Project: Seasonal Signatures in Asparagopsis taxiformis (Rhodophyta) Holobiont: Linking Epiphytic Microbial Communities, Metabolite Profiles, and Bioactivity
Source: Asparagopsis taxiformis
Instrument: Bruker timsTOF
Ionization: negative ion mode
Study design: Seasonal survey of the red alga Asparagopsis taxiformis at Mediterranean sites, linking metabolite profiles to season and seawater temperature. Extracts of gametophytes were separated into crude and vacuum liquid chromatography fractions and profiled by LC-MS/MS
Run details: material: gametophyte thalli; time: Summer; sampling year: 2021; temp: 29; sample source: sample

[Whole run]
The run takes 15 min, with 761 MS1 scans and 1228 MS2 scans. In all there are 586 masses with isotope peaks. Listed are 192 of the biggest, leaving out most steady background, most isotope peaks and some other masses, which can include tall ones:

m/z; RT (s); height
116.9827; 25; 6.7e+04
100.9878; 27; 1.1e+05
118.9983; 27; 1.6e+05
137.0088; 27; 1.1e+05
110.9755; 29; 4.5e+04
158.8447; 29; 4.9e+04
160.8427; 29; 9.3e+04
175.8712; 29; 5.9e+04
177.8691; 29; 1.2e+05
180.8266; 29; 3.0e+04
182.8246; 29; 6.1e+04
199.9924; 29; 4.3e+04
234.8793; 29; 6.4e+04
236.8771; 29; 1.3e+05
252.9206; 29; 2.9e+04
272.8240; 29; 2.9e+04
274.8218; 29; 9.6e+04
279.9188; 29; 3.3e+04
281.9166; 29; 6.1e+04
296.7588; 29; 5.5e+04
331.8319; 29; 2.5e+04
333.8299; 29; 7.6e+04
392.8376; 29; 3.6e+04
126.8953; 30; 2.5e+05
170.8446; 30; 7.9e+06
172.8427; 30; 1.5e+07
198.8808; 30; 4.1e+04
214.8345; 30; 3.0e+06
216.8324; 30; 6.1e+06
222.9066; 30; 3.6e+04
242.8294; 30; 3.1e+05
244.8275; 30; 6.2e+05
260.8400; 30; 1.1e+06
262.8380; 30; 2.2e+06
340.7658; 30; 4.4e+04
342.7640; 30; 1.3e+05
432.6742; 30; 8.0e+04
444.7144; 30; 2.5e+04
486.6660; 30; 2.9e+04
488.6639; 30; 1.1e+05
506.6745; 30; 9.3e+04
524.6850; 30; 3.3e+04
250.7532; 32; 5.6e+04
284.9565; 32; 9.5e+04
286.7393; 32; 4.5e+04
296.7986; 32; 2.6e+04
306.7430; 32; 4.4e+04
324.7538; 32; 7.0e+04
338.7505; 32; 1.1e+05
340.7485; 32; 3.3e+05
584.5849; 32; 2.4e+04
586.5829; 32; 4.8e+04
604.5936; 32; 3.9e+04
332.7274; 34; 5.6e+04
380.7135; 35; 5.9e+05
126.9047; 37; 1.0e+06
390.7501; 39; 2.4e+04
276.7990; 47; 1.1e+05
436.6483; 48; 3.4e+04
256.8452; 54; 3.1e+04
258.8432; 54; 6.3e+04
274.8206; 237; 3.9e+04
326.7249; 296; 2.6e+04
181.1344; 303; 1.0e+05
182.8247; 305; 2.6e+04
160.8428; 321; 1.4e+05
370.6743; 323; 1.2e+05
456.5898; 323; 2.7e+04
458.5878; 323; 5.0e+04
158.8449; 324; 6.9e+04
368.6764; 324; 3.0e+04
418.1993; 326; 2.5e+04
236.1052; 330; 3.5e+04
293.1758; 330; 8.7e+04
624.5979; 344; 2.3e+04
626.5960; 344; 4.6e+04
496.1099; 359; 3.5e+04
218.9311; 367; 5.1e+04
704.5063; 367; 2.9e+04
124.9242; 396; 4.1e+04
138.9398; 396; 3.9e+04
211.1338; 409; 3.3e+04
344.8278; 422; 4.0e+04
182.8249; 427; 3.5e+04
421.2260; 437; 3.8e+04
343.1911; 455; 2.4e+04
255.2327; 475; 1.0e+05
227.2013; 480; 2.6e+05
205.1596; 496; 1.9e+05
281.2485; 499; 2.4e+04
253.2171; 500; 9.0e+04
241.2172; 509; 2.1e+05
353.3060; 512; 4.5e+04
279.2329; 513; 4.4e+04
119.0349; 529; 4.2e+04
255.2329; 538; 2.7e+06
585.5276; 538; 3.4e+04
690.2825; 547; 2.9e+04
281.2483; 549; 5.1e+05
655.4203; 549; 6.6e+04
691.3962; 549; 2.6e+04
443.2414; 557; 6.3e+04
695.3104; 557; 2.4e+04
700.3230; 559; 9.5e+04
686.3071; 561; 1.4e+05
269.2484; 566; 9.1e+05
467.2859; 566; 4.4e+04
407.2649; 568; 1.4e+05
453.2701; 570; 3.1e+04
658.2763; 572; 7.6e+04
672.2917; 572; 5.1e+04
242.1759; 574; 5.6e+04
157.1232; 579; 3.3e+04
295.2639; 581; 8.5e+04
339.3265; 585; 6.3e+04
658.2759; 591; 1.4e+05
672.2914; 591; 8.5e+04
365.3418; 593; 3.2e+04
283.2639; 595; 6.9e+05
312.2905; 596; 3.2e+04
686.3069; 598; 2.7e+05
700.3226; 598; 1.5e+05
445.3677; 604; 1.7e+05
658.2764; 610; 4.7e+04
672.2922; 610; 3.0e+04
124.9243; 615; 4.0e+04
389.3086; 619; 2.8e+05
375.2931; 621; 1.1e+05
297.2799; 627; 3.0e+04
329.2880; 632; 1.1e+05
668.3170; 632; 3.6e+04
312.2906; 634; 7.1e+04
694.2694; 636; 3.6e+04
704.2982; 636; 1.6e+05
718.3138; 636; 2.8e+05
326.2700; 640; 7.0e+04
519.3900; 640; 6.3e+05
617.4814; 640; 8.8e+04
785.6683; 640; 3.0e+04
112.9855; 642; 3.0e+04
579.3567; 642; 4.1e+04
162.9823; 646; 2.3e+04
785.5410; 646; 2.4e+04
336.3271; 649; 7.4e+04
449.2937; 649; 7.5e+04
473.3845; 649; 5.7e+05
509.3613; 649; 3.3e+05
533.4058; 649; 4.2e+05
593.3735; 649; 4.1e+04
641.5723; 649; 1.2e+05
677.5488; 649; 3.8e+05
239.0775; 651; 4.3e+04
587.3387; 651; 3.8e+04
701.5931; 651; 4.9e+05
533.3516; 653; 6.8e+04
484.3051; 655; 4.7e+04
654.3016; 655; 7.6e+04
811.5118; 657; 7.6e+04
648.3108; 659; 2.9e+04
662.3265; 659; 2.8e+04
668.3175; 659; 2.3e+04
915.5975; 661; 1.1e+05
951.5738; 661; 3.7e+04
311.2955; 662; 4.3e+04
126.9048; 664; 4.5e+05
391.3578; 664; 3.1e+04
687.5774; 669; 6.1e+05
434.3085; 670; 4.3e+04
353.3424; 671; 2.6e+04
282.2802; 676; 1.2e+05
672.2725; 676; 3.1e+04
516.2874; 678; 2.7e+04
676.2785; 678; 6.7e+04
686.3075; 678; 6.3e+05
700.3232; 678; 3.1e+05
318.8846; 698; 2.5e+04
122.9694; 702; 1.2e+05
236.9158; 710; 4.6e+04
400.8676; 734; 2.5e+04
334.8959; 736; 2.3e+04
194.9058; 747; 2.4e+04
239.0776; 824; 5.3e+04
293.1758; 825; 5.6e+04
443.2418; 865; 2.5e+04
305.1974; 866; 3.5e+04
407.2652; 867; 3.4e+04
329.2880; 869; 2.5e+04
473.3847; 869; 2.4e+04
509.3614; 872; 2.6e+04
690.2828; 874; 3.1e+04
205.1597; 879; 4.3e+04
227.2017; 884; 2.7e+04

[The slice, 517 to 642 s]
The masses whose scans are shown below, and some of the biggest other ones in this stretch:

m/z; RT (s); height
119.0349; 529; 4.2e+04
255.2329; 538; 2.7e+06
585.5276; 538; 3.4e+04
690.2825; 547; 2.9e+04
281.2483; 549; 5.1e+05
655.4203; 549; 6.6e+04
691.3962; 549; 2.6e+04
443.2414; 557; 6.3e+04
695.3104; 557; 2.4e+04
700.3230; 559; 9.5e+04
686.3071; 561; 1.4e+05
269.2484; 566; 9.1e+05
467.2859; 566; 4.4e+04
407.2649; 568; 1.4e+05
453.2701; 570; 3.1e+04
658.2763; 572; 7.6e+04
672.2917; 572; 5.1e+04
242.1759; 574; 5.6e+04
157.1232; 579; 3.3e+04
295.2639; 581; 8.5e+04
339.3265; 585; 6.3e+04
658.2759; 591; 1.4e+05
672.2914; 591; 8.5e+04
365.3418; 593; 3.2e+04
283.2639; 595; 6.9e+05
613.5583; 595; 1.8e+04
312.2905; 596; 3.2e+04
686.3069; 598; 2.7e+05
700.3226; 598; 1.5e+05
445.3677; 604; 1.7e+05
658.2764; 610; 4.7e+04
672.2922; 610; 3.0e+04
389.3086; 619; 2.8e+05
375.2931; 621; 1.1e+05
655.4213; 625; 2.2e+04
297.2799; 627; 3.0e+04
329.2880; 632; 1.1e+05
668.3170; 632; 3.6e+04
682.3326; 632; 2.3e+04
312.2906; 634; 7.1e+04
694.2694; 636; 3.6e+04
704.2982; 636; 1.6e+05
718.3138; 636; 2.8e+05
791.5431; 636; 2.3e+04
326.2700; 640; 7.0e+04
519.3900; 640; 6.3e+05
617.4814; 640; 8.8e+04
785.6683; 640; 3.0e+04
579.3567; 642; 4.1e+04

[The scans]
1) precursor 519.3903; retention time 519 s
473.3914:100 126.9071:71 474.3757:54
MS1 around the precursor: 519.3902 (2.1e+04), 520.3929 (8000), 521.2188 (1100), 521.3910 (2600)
Best ion formula, uncertain: C28H55O8-. This scan alone may not settle the call. Some main peaks are unassigned, so the spectrum may be mixed.

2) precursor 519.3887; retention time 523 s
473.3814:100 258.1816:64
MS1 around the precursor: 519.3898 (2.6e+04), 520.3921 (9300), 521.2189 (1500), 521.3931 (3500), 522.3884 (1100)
Ion formula C28H55O8-; adduct and structure open. This scan alone may not settle the call.

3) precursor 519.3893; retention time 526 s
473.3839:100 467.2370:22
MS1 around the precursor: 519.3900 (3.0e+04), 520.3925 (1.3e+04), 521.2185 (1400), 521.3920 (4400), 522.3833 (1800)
Best ion formula, uncertain: C28H55O8-. (p = 0.67).
Peaks: 473.3839 = C27H53O6- (CH2O2 lost)

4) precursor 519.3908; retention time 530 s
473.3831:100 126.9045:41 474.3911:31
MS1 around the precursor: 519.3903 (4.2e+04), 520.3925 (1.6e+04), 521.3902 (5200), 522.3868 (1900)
Best ion formula, uncertain: C28H55O8-. (p = 0.60).
Peaks: 473.3831 = C27H53O6- (CH2O2 lost)

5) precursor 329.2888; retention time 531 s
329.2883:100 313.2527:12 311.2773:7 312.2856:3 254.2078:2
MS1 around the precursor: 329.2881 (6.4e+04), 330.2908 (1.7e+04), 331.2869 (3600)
Best ion formula, uncertain: C20H41OS-. This scan alone may not settle the call. (p = 0.77).
Peaks: 311.2773 = C20H39S- (H2O lost); 329.2883 = C20H41OS- (precursor)

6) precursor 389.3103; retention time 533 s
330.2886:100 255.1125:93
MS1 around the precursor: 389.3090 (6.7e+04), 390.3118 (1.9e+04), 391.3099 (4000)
Best ion formula, uncertain: C22H45O3S-. Another ion of the same compound would help confirm this. Some main peaks are unassigned, so the spectrum may be mixed.

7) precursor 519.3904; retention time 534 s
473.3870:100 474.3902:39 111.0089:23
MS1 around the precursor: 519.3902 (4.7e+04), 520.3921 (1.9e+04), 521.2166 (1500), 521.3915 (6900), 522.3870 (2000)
Best ion formula, uncertain: C28H55O8-.

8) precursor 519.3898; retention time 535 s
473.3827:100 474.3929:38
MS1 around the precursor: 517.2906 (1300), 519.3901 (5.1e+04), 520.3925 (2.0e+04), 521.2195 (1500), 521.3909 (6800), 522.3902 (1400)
Best ion formula, uncertain: C28H55O8-.

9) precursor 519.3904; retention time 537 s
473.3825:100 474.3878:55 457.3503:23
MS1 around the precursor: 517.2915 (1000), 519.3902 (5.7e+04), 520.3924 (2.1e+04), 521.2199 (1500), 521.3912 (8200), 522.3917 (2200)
Ion formula C28H55O8-; adduct and structure open. This scan alone may not settle the call.

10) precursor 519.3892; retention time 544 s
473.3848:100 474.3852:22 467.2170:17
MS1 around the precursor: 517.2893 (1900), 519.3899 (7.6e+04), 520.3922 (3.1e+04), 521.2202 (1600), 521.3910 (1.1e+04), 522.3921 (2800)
Ion formula C28H55O8-; adduct and structure open. This scan alone may not settle the call. (p = 0.96).
Peaks: 473.3848 = C27H53O6- (CH2O2 lost)

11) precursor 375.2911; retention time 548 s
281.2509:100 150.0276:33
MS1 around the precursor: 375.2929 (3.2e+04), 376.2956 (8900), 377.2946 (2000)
Ion formula C24H39O3-; adduct and structure open. Another ion of the same compound would help confirm this.

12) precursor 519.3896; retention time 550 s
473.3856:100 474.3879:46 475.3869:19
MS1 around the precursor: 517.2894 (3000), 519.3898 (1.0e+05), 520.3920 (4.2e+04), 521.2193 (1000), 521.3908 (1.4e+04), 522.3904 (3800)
Ion formula C28H55O8-; adduct and structure open. This scan alone may not settle the call. (p = 0.96).
Peaks: 473.3856 = C27H53O6- (CH2O2 lost)

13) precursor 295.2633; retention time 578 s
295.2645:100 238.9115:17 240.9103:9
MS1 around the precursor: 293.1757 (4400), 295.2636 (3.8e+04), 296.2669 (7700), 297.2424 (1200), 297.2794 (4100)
Ion formula C19H35O2-; adduct and structure open. This scan alone may not settle the call.

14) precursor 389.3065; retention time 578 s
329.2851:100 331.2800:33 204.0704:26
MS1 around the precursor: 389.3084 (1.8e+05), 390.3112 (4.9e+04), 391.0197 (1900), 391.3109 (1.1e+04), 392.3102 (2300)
Best ion formula, uncertain: C25H41O3-. (p = 0.89).
Peaks: 329.2851 = C23H37O- (C2H4O2 lost)

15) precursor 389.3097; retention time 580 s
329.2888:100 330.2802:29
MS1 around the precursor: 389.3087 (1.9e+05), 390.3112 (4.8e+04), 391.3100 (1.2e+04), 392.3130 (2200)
Best ion formula, uncertain: C22H45O3S-. Another ion of the same compound would help confirm this. (p = 0.57).
Peaks: 329.2888 = C20H41OS- (C2H4O2 lost)

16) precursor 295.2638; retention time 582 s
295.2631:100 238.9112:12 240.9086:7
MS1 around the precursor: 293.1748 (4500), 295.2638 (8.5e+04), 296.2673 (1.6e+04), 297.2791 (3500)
Ion formula C19H35O2-; adduct and structure open. This scan alone may not settle the call.

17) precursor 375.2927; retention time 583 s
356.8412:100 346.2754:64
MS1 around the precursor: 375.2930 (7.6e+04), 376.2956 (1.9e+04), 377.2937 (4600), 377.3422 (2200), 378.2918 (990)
Best ion formula, uncertain: C21H43O3S-. Another ion of the same compound would help confirm this. Some main peaks are unassigned, so the spectrum may be mixed.

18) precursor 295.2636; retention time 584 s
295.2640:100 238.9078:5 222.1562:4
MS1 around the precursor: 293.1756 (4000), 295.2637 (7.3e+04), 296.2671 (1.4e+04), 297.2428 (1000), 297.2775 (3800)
Ion formula C19H35O2-; adduct and structure open. This scan alone may not settle the call.

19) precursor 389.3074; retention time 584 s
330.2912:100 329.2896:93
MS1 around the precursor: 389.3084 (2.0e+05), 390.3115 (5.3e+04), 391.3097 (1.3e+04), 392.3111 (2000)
Ion formula C25H41O3-; adduct and structure open. This scan alone may not settle the call.

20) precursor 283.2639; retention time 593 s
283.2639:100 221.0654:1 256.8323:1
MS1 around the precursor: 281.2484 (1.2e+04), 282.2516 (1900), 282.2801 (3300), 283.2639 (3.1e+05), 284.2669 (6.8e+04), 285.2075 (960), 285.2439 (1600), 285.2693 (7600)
Ion formula C18H35O2-; adduct and structure open. This scan alone may not settle the call.

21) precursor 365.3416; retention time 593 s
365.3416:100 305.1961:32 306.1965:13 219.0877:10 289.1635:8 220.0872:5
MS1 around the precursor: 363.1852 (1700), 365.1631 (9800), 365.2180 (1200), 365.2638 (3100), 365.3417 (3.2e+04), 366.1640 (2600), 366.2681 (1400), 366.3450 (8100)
Best ion formula, uncertain: C24H45O2-.

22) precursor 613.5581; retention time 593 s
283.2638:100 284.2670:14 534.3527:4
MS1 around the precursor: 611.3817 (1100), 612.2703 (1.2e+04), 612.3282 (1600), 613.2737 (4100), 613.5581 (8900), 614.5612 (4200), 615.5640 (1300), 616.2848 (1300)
Ranked ion formulas (unconfirmed): C41H73O3-, score 0.87. The first would be C41H74O3 as [M-H]-. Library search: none.

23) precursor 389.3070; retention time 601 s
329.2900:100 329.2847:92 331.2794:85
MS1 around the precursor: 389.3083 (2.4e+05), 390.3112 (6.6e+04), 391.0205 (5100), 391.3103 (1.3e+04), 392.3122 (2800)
Best ion formula, uncertain: C25H41O3-. This scan alone may not settle the call. Some main peaks are unassigned, so the spectrum may be mixed.

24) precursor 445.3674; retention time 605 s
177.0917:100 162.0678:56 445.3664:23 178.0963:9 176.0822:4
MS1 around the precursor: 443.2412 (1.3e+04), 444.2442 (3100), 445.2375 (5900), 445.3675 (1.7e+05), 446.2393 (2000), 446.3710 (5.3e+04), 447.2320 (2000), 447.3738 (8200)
Tentatively Tocopherylquinone, CC1=C(C)C(=O)C(CCC(C)(O)CCCC(C)CCCC(C)CCCC(C)C)=C(C)C1=O or a related isomer (C29H50O3, [M-H]-). This scan alone may not settle the call. (p = 0.51).
Peaks: 162.0678 = C10H10O2-•; 177.0917 = C11H13O2-; 445.3664 = C29H49O3- (precursor)

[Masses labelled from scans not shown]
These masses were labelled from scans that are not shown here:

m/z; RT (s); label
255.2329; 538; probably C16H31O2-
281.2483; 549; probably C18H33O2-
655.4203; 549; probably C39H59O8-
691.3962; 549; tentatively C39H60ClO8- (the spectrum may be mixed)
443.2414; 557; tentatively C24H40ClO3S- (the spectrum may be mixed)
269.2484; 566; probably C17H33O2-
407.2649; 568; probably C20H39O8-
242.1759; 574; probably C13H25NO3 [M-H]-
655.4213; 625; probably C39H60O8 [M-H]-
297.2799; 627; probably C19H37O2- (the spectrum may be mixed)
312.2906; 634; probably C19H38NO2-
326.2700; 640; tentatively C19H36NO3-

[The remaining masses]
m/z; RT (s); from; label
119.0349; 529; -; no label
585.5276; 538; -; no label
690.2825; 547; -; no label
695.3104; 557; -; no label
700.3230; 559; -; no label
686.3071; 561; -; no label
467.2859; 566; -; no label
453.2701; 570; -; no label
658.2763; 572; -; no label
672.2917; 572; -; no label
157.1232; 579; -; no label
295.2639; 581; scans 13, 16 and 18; probably C19H35O2-
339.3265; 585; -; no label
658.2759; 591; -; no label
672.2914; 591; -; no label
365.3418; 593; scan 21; tentatively C24H45O2-
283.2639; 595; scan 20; probably C18H35O2-
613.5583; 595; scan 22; no label
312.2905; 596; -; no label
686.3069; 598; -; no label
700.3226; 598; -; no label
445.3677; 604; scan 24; tentatively Tocopherylquinone or an isomer, C29H50O3 [M-H]-
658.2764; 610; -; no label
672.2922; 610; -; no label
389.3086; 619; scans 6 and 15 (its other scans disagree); tentatively C22H45O3S- (the spectrum may be mixed)
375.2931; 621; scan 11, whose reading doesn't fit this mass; no label
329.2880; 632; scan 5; tentatively C20H41OS-
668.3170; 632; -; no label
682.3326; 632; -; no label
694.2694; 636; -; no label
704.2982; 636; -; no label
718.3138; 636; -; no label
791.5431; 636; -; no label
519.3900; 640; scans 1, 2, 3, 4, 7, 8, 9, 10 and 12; tentatively C28H55O8- (the spectrum may be mixed)
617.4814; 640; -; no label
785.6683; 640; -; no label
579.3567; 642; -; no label